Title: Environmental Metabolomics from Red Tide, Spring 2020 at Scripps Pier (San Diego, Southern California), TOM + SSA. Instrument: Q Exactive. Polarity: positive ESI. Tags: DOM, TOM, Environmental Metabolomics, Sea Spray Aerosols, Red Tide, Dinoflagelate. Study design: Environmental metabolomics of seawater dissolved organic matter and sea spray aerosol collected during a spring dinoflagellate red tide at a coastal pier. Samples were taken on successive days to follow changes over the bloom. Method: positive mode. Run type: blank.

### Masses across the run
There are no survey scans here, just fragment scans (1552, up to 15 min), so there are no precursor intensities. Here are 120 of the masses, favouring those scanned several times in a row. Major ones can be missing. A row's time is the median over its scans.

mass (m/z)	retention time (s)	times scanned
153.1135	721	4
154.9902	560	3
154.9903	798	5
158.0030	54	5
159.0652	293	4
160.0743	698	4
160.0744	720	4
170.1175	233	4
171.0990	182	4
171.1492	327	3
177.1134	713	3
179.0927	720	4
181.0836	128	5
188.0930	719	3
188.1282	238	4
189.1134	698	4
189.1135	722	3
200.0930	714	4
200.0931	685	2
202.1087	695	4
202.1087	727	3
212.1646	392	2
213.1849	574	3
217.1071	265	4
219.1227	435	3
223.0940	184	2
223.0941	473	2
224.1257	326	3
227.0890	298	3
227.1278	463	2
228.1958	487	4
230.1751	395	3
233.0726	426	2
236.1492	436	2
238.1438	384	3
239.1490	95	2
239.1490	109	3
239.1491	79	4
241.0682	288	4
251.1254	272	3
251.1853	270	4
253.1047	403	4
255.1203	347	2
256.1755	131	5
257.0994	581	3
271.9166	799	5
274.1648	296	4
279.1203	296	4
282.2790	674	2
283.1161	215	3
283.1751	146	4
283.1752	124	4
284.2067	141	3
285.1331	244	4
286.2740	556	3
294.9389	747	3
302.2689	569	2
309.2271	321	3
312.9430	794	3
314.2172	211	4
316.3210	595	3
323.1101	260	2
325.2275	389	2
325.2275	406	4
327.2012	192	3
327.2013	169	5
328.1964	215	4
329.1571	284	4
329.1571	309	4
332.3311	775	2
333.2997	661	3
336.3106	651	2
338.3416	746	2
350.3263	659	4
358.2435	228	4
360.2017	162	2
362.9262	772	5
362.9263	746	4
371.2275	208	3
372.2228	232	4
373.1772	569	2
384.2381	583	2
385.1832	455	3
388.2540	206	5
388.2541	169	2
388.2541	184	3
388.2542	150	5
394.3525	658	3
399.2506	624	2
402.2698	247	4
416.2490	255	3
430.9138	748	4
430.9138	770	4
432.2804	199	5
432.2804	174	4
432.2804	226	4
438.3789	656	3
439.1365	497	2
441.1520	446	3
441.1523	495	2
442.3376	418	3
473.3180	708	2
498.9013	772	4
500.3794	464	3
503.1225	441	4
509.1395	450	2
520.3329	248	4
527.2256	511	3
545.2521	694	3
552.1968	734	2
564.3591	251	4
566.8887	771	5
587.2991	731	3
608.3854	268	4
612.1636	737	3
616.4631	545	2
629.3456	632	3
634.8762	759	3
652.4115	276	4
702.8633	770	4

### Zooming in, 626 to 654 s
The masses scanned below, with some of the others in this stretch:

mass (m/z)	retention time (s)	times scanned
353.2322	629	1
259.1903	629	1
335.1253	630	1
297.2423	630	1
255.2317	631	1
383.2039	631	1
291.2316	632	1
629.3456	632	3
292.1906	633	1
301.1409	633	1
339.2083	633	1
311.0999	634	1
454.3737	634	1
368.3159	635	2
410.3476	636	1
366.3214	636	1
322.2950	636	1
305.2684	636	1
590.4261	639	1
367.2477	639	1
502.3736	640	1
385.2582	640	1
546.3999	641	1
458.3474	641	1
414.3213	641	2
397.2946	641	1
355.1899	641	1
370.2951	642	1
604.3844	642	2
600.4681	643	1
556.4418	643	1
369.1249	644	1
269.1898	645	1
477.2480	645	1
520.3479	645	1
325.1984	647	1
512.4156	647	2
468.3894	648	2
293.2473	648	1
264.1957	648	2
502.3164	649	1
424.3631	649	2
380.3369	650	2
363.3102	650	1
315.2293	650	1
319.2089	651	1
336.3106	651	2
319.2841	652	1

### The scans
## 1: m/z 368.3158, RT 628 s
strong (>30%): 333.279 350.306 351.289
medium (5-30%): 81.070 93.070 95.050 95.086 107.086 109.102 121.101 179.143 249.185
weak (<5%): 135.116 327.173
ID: Composition C22H42NO3+; not identified further. Estimated probability 1.00.
Peak formulas, by exact mass: m/z 351.289 C22H39O3+ | m/z 350.306 C22H40NO2+ | m/z 179.143 C12H19O+ | m/z 135.116 C10H15+ | m/z 121.101 C9H13+ | m/z 109.102 C8H13+ | m/z 107.086 C8H11+ | m/z 95.086 C7H11+ | m/z 95.050 C6H7O+ | m/z 93.070 C7H9+ | m/z 81.070 C6H9+

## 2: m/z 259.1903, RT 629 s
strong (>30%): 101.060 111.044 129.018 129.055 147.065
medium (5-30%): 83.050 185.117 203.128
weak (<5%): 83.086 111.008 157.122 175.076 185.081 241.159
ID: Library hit: dibutyladipate; C14H26O4; [M+H]+; CCCCOC(=O)CCCCC(=O)OCCCC.
Peak formulas, by exact mass: m/z 203.128 C10H19O4+ from *OC(=O)CCCCC(=O)OCCCC | m/z 185.117 C10H17O3+ from *C(=O)CCCCC(=O)OCCCC | m/z 157.122 C9H17O2+ from *CCCCC(=O)OCCCC | m/z 147.065 C6H11O4+ | m/z 129.055 C6H9O3+ | m/z 111.044 C6H7O2+ | m/z 101.060 C5H9O2+ from *C(=O)OCCCC | m/z 83.050 C5H7O+

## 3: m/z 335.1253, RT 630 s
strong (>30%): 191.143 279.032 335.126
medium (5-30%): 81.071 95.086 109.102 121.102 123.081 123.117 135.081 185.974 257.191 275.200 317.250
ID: Composition C19H20NaO4+; not identified further. Another ion of the same compound would help confirm this.

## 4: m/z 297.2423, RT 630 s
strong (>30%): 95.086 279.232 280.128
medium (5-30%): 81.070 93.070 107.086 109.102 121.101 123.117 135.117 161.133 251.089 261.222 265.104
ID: Composition C18H33O3+; not identified further. Estimated probability 1.00.
Peak formulas, by exact mass: m/z 279.232 C18H31O2+ | m/z 261.222 C18H29O+ | m/z 161.133 C12H17+ | m/z 135.117 C10H15+ | m/z 123.117 C9H15+ | m/z 121.101 C9H13+ | m/z 109.102 C8H13+ | m/z 107.086 C8H11+ | m/z 95.086 C7H11+ | m/z 93.070 C7H9+ | m/z 81.070 C6H9+

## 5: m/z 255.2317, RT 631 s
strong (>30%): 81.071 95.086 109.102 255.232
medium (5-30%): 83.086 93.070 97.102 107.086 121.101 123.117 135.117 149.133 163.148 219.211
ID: Composition C16H31O2+; not identified further. Estimated probability 1.00.
Peak formulas, by exact mass: m/z 255.232 C16H31O2+ (precursor) | m/z 219.211 C16H27+ | m/z 135.117 C10H15+ | m/z 123.117 C9H15+ | m/z 121.101 C9H13+ | m/z 109.102 C8H13+ | m/z 107.086 C8H11+ | m/z 97.102 C7H13+ | m/z 95.086 C7H11+ | m/z 93.070 C7H9+ | m/z 83.086 C6H11+ | m/z 81.071 C6H9+

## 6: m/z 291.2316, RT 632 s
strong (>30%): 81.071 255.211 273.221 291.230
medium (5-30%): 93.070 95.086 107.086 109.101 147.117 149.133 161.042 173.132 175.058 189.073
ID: Losses from the precursor: H2O to 273.221, 2 H2O to 255.211. Tentative formulas, best first: C19H31O2+, score 0.92. Assuming C19H31O2+: assigned product ions: 273.221 C19H29O+, 255.211 C19H27+, 173.132 C13H17+, 149.133 C11H17+, 147.117 C11H15+, 109.101 C8H13+, 107.086 C8H11+, 95.086 C7H11+, 93.070 C7H9+, 81.071 C6H9+. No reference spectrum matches.

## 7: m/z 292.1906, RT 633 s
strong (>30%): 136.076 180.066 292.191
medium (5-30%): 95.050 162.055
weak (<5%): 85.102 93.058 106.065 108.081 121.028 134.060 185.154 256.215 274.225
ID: C17H26NO3+; most likely C17H25NO3 as [M+H]+. No structure assigned. Estimated probability 0.97.
Peak formulas, by exact mass: m/z 292.191 C17H26NO3+ (precursor) | m/z 180.066 C9H10NO3+ | m/z 162.055 C9H8NO2+ | m/z 136.076 C8H10NO+ | m/z 108.081 C7H10N+ | m/z 95.050 C6H7O+
Candidates for C17H25NO3 [M+H]+, with the chance of each: octyl 4-acetamidobenzoate, CCCCCCCCOC(=O)c1ccc(NC(C)=O)cc1 (in silico) 0.14 | CCCCCCCCOC(=O)c1ccc(N(C)C=O)cc1 (in silico) 0.05 | something else 0.81

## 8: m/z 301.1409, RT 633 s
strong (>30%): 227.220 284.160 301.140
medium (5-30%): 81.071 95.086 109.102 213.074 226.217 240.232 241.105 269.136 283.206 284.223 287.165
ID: Ion formula probably C16H22NaO4+. A better scan would help confirm this.

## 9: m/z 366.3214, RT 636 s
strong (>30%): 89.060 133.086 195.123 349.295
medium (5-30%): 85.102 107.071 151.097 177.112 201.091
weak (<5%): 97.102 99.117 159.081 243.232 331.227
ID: C19H44NO5+; most likely C19H40O5 as [M+NH4]+. No structure assigned. Estimated probability 0.98. Likely class: Organooxygen compounds.
Peak formulas, by exact mass: m/z 349.295 C19H41O5+ | m/z 195.123 C8H19O5+ | m/z 151.097 C6H15O4+ | m/z 107.071 C4H11O3+ | m/z 85.102 C6H13+
Candidates for C19H40O5 [M+NH4]+, with the chance of each: 2-[2-[2-(2-undecoxyethoxy)ethoxy]ethoxy]ethanol, CCCCCCCCCCCOCCOCCOCCOCCO 0.49 | something else 0.51

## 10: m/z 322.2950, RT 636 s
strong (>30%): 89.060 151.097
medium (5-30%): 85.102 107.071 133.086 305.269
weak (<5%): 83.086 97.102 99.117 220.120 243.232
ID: Tentatively 2-[2-(2-undecoxyethoxy)ethoxy]ethanol, CCCCCCCCCCCOCCOCCOCCO or a related isomer (C17H36O4, [M+NH4]+). Estimated probability 0.69.
Peak formulas, by exact mass: m/z 305.269 C17H37O4+ | m/z 151.097 C6H15O4+ | m/z 107.071 C4H11O3+ | m/z 85.102 C6H13+

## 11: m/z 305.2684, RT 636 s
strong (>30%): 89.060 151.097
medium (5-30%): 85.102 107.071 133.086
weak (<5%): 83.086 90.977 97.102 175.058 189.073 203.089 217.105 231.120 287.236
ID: Comes out with scan 10, and the two masses fit one molecule, C17H36O4, as [M+NH4]+ there and [M+H]+ here. The ion is then C17H37O4+.
Peak formulas, by exact mass: m/z 151.097 C6H15O4+ | m/z 107.071 C4H11O3+ | m/z 85.102 C6H13+

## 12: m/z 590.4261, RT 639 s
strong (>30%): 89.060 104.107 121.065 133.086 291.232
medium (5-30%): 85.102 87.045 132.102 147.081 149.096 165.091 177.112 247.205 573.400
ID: Composition C31H60NO9+; not identified further. Estimated probability 1.00. Likely class: Phenol ethers.
Peak formulas, by exact mass: m/z 573.400 C31H57O9+ | m/z 291.232 C19H31O2+ | m/z 247.205 C17H27O+ | m/z 165.091 C10H13O2+ | m/z 149.096 C10H13O+ | m/z 147.081 C10H11O+ | m/z 121.065 C8H9O+ | m/z 87.045 C4H7O2+ | m/z 85.102 C6H13+

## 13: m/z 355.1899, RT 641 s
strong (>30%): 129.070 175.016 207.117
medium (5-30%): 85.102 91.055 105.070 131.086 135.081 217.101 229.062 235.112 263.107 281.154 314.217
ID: Composition C22H27O4+; not identified further. Possibly formed in the source. Estimated probability 1.00.
Peak formulas, by exact mass: m/z 281.154 C19H21O2+ | m/z 235.112 C17H15O+ | m/z 207.117 C16H15+ | m/z 135.081 C9H11O+ | m/z 131.086 C10H11+ | m/z 129.070 C10H9+ | m/z 105.070 C8H9+ | m/z 91.055 C7H7+ | m/z 85.102 C6H13+

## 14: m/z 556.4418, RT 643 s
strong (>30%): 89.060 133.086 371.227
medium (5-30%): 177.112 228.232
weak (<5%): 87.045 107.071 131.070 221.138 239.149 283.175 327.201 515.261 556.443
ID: Composition C28H62NO9+; not identified further. Estimated probability 1.00. Likely class: Organooxygen compounds.
Peak formulas, by exact mass: m/z 556.443 C28H62NO9+ (precursor) | m/z 228.232 C14H30NO+ | m/z 177.112 C8H17O4+ | m/z 133.086 C6H13O3+ | m/z 89.060 C4H9O2+ | m/z 87.045 C4H7O2+

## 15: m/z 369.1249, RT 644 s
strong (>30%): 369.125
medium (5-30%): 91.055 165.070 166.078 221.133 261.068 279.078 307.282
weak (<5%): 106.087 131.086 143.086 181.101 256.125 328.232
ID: C21H22O4P+; most likely C21H21O4P as [M+H]+. No structure assigned. Estimated probability 0.95. Likely class: Organic phosphoric acids and derivatives.
Peak formulas, by exact mass: m/z 369.125 C21H22O4P+ (precursor) | m/z 279.078 C14H16O4P+ | m/z 261.068 C14H14O3P+ | m/z 256.125 C20H16+• | m/z 221.133 C17H17+ | m/z 181.101 C14H13+ | m/z 166.078 C13H10+• | m/z 165.070 C13H9+ | m/z 143.086 C11H11+ | m/z 131.086 C10H11+ | m/z 91.055 C7H7+
Candidates for C21H21O4P [M+H]+, with the chance of each: Tri-o-tolyl phosphate, Cc1ccccc1OP(=O)(Oc1ccccc1C)Oc1ccccc1C 0.20 | Tris(4-methylphenyl) phosphate, Cc1ccc(OP(=O)(Oc2ccc(C)cc2)Oc2ccc(C)cc2)cc1 0.17 | Tri-m-Tolyl Phosphate, Cc1cccc(OP(=O)(Oc2cccc(C)c2)Oc2cccc(C)c2)c1 0.08 | something else 0.55

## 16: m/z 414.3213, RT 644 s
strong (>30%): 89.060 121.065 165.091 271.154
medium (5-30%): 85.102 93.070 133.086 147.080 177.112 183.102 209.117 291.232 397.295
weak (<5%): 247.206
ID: C23H44NO5+; most likely C23H40O5 as [M+NH4]+. No structure assigned. Estimated probability 1.00.
Peak formulas, by exact mass: m/z 397.295 C23H41O5+ | m/z 271.154 C14H23O5+ | m/z 209.117 C12H17O3+ | m/z 183.102 C10H15O3+ | m/z 165.091 C10H13O2+ | m/z 147.080 C10H11O+ | m/z 121.065 C8H9O+ | m/z 93.070 C7H9+ | m/z 85.102 C6H13+

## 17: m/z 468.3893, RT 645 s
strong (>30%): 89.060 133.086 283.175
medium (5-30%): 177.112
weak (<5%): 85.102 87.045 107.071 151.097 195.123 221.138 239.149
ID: C24H54NO7+; most likely C24H50O7 as [M+NH4]+. No structure assigned. Estimated probability 0.84. Likely class: Organooxygen compounds.
Peak formulas, by exact mass: m/z 283.175 C12H27O7+ | m/z 239.149 C10H23O6+ | m/z 195.123 C8H19O5+
Candidates for C24H50O7 [M+NH4]+, with the chance of each: Hexaethylene glycol monododecyl ether, CCCCCCCCCCCCOCCOCCOCCOCCOCCOCCO 0.38 | CCCCCCCCCCC(C)OCCOCCOCCOCCOCCOCCO (in silico) 0.05 | something else 0.57

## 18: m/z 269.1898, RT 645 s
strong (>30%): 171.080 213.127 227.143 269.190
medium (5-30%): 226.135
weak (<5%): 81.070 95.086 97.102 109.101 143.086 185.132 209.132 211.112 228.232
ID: Composition C19H25O+; not identified further. Estimated probability 1.00.
Peak formulas, by exact mass: m/z 269.190 C19H25O+ (precursor) | m/z 227.143 C16H19O+ | m/z 213.127 C15H17O+ | m/z 171.080 C12H11O+

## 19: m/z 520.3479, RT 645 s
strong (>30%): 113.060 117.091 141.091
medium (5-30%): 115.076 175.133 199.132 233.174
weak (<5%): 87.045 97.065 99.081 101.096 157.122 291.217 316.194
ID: Tentative formulas, best first: C26H50NO9+, score 0.76. Assuming C26H50NO9+: fragment formulas: 175.133 C9H19O3+, 141.091 C8H13O2+, 117.091 C6H13O2+, 115.076 C6H11O2+, 113.060 C6H9O2+, 101.096 C6H13O+, 87.045 C4H7O2+. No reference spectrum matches.

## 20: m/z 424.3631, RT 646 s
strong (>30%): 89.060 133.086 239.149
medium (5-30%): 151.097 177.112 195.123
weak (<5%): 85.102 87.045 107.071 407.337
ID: Likely Laureth-5, CCCCCCCCCCCCOCCOCCOCCOCCOCCO or a close isomer (C22H46O6, [M+NH4]+). Estimated probability 0.80. Likely class: Organooxygen compounds.
Peak formulas, by exact mass: m/z 239.149 C10H23O6+ | m/z 195.123 C8H19O5+ | m/z 151.097 C6H15O4+

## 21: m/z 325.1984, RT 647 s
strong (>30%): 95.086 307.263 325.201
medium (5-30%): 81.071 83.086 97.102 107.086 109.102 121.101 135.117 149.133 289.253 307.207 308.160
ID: By mass alone: 149.133 C11H17+, 135.117 C10H15+, 121.101 C9H13+, 109.102 C8H13+, 107.086 C8H11+, 97.102 C7H13+, 95.086 C7H11+, 81.071 C6H9+. No formula scored well. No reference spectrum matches.

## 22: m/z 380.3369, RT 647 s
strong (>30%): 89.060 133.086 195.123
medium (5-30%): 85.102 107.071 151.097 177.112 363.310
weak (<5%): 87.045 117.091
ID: Tentatively 3,6,9,12-Tetraoxatetracosan-1-ol, CCCCCCCCCCCCOCCOCCOCCOCCO or a related isomer (C20H42O5, [M+NH4]+). Estimated probability 0.69. Likely class: Organooxygen compounds.
Peak formulas, by exact mass: m/z 195.123 C8H19O5+ | m/z 151.097 C6H15O4+ | m/z 107.071 C4H11O3+ | m/z 85.102 C6H13+

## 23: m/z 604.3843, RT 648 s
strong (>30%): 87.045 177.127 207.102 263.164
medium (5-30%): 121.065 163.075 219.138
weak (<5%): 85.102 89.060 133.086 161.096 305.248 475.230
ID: [M+NH4]+ of C34H50O8, probably Cc1cc(CCC(=O)OCCOCCOCCOC(=O)CCc2cc(C)c(O)c(C(C)(C)C)c2)cc(C(C)(C)C)c1O. Estimated probability 0.85. Likely class: Benzene and substituted derivatives.
Peak formulas, by exact mass: m/z 263.164 C16H23O3+ from *CCOC(=O)CCc1cc(C)c(O)c(C(C)(C)C)c1 | m/z 219.138 C14H19O2+ from *C(=O)CCc1cc(C)c(O)c(C(C)(C)C)c1 | m/z 207.102 C12H15O3+ | m/z 177.127 C12H17O+ from *Cc1cc(C)c(O)c(C(C)(C)C)c1 | m/z 163.075 C10H11O2+ | m/z 121.065 C8H9O+ | m/z 87.045 C4H7O2+
Candidates for C34H50O8 [M+NH4]+, with the chance of each: Cc1cc(CCC(=O)OCCOCCOCCOC(=O)CCc2cc(C)c(O)c(C(C)(C)C)c2)cc(C(C)(C)C)c1O 0.85 | something else 0.15

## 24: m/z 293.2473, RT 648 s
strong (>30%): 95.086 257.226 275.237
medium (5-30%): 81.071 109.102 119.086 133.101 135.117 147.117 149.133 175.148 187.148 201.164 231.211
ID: C19H33O2+; most likely C19H32O2 as [M+H]+. No structure assigned. Estimated probability 0.87.
Peak formulas, by exact mass: m/z 275.237 C19H31O+ | m/z 257.226 C19H29+ | m/z 231.211 C17H27+ | m/z 175.148 C13H19+ | m/z 149.133 C11H17+ | m/z 147.117 C11H15+ | m/z 135.117 C10H15+ | m/z 133.101 C10H13+ | m/z 119.086 C9H11+ | m/z 109.102 C8H13+ | m/z 95.086 C7H11+ | m/z 81.071 C6H9+

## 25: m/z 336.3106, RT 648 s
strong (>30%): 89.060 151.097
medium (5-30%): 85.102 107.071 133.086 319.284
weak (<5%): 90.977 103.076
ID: Likely Triethylene Glycol Monododecyl Ether, CCCCCCCCCCCCOCCOCCOCCO or a close isomer (C18H38O4, [M+NH4]+). Estimated probability 0.72. Likely class: Organooxygen compounds.
Peak formulas, by exact mass: m/z 151.097 C6H15O4+ | m/z 107.071 C4H11O3+ | m/z 85.102 C6H13+

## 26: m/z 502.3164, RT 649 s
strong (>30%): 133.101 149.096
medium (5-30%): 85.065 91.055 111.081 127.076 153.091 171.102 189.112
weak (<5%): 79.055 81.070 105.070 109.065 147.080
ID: C29H40O6, [M+NH4]+: C(CC)c1ccc(C2OC(C(O)CO)C3OC(c4ccc(CCC)cc4)OC(CCC)C3O2)cc1 or an isomer (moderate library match). Compound class: Benzenoids > Benzene and substituted derivatives.
Peak formulas, by exact mass: m/z 189.112 C9H17O4+ | m/z 171.102 C9H15O3+ | m/z 153.091 C9H13O2+ | m/z 149.096 C10H13O+ | m/z 147.080 C10H11O+ | m/z 133.101 C10H13+ | m/z 109.065 C7H9O+ | m/z 105.070 C8H9+ | m/z 91.055 C7H7+ | m/z 85.065 C5H9O+ | m/z 79.055 C6H7+

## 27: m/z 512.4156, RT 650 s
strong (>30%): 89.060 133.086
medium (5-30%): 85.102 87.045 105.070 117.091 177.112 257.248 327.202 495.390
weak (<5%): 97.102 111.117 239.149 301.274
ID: Likely Dodecylheptaglycol, CCCCCCCCCCCCOCCOCCOCCOCCOCCOCCOCCO or a close isomer (C26H54O8, [M+NH4]+). Estimated probability 0.70. Likely class: Organooxygen compounds.
Peak formulas, by exact mass: m/z 495.390 C26H55O8+ | m/z 327.202 C14H31O8+ | m/z 257.248 C16H33O2+ | m/z 177.112 C8H17O4+ | m/z 133.086 C6H13O3+ | m/z 117.091 C6H13O2+ | m/z 105.070 C8H9+ | m/z 97.102 C7H13+ | m/z 89.060 C4H9O2+ | m/z 87.045 C4H7O2+ | m/z 85.102 C6H13+

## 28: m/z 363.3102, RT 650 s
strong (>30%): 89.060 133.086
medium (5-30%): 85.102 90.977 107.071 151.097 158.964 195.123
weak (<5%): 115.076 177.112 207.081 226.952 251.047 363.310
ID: Elutes with scan 22, and together they fit one molecule, C20H42O5, as [M+NH4]+ there and [M+H]+ here. So this ion is probably C20H43O5+.
Peak formulas, by exact mass: m/z 363.310 C20H43O5+ (precursor) | m/z 195.123 C8H19O5+ | m/z 151.097 C6H15O4+ | m/z 107.071 C4H11O3+ | m/z 85.102 C6H13+

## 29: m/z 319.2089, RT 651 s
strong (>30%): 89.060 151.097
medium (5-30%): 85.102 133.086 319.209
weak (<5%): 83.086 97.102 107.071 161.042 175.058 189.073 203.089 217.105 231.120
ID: By mass alone: 89.060 C4H9O2+, 85.102 C6H13+. No formula scored well. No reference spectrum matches.

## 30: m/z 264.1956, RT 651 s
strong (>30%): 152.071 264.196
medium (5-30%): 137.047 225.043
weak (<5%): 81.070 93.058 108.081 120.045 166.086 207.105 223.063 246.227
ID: C16H26NO2+; most likely C16H25NO2 as [M+H]+. No structure assigned. Estimated probability 0.99. Likely class: Benzene and substituted derivatives.
Peak formulas, by exact mass: m/z 264.196 C16H26NO2+ (precursor) | m/z 152.071 C8H10NO2+ | m/z 137.047 C7H7NO2+•

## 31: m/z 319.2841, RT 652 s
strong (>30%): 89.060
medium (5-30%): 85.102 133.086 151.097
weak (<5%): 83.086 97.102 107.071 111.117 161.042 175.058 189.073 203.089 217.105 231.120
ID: Elutes with scan 25, and together they fit one molecule, C18H38O4, as [M+NH4]+ there and [M+H]+ here. [M+H]+ of C18H38O4. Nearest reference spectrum Triethylene Glycol Monododecyl Ether, CCCCCCCCCCCCOCCOCCOCCO; the fit is partial, so an isomer is as likely. Branching and double-bond position are not determined by this spectrum.
Peak formulas, by exact mass: m/z 151.097 C6H15O4+ | m/z 107.071 C4H11O3+ | m/z 97.102 C7H13+ | m/z 85.102 C6H13+

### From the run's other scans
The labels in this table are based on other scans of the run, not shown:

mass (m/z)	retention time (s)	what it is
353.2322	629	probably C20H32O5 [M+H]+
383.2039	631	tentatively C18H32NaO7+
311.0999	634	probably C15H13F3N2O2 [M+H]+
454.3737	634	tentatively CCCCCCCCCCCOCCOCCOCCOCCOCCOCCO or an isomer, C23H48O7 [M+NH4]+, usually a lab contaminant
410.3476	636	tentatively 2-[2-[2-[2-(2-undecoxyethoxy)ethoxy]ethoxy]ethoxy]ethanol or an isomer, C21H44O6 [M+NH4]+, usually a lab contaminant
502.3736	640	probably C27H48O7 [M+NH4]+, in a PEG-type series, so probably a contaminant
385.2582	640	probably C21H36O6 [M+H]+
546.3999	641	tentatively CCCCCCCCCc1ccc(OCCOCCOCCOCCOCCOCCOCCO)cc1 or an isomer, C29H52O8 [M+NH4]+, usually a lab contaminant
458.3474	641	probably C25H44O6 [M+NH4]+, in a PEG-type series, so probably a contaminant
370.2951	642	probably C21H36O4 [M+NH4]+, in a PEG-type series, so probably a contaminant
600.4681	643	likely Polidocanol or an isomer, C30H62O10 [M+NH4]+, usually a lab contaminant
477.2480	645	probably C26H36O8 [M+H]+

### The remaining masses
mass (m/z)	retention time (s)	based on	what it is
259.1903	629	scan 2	putatively dibutyladipate, C14H26O4 [M+H]+, usually a lab contaminant
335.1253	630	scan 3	probably C19H20NaO4+
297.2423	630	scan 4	C18H33O3+
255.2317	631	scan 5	C16H31O2+
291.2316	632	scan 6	no label
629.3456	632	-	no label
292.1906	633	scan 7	probably C17H25NO3 [M+H]+
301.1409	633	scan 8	tentatively C16H22NaO4+
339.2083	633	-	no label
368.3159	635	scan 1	C22H42NO3+
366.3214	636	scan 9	probably C19H40O5 [M+NH4]+
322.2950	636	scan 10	tentatively 2-[2-(2-undecoxyethoxy)ethoxy]ethanol or an isomer, C17H36O4 [M+NH4]+, usually a lab contaminant
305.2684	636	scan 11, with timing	probably [M+H]+ of the molecule that gives 322.2950 (tentatively 2-[2-(2-undecoxyethoxy)ethoxy]ethanol or an isomer), usually a lab contaminant
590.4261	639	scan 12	C31H60NO9+, in a PEG-type series, so probably a contaminant
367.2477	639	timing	probably [M+H-H2O]+ of the molecule that gives 385.2582 (C21H36O6)
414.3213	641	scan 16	probably C23H40O5 [M+NH4]+, in a PEG-type series, so probably a contaminant
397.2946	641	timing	probably [M+H]+ of the molecule that gives 414.3213 (C23H40O5), in a PEG-type series, so probably a contaminant
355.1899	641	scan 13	C22H27O4+
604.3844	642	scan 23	likely Cc1cc(CCC(=O)OCCOCCOCCOC(=O)CCc2cc(C)c(O)c(C(C)(C)C)c2)cc(C(C)(C)C)c1O, C34H50O8 [M+NH4]+, usually a lab contaminant
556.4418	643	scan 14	C28H62NO9+, in a PEG-type series, so probably a contaminant
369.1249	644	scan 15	probably C21H21O4P [M+H]+
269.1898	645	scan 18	C19H25O+
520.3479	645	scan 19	no label
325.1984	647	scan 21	no label
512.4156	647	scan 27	likely Dodecylheptaglycol or an isomer, C26H54O8 [M+NH4]+, usually a lab contaminant
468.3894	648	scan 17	probably C24H50O7 [M+NH4]+, in a PEG-type series, so probably a contaminant
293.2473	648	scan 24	probably C19H32O2 [M+H]+
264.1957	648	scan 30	probably C16H25NO2 [M+H]+
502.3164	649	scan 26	tentatively CCCc1ccc(C2OC(C(O)CO)C3OC(c4ccc(CCC)cc4)OC(CCC)C3O2)cc1 or an isomer, C29H40O6 [M+NH4]+
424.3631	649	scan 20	likely Laureth-5 or an isomer, C22H46O6 [M+NH4]+, usually a lab contaminant
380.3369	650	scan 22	tentatively 3,6,9,12-Tetraoxatetracosan-1-ol or an isomer, C20H42O5 [M+NH4]+, usually a lab contaminant
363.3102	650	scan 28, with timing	probably [M+H]+ of the molecule that gives 380.3369 (tentatively 3,6,9,12-Tetraoxatetracosan-1-ol or an isomer), usually a lab contaminant
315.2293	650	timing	probably [M+Na]+ of the molecule that gives 293.2473 (C19H32O2)
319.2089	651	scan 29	no label
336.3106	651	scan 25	likely Triethylene Glycol Monododecyl Ether or an isomer, C18H38O4 [M+NH4]+, usually a lab contaminant
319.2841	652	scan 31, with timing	probably [M+H]+ of the molecule that gives 336.3106 (likely Triethylene Glycol Monododecyl Ether or an isomer), usually a lab contaminant

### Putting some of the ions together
- At 636 s, 2 masses probably come from one molecule, tentatively 2-[2-(2-undecoxyethoxy)ethoxy]ethanol or an isomer (C17H36O4), usually a lab contaminant: 322.2950 [M+NH4]+ and 305.2684 [M+H]+.
- At 640 s, 2 masses probably come from one molecule, C21H36O6: 385.2582 [M+H]+ and 367.2477 [M+H-H2O]+.
- At 641 s, 2 masses probably come from one molecule, C23H40O5, in a PEG-type series, so probably a contaminant: 414.3213 [M+NH4]+ and 397.2946 [M+H]+.
- At 648 s, 2 masses probably come from one molecule, C19H32O2: 293.2473 [M+H]+ and 315.2293 [M+Na]+.
- At 650 s, 2 masses probably come from one molecule, tentatively 3,6,9,12-Tetraoxatetracosan-1-ol or an isomer (C20H42O5), usually a lab contaminant: 380.3369 [M+NH4]+ and 363.3102 [M+H]+.
- At 651 s, 2 masses probably come from one molecule, likely Triethylene Glycol Monododecyl Ether or an isomer (C18H38O4), usually a lab contaminant: 336.3106 [M+NH4]+ and 319.2841 [M+H]+.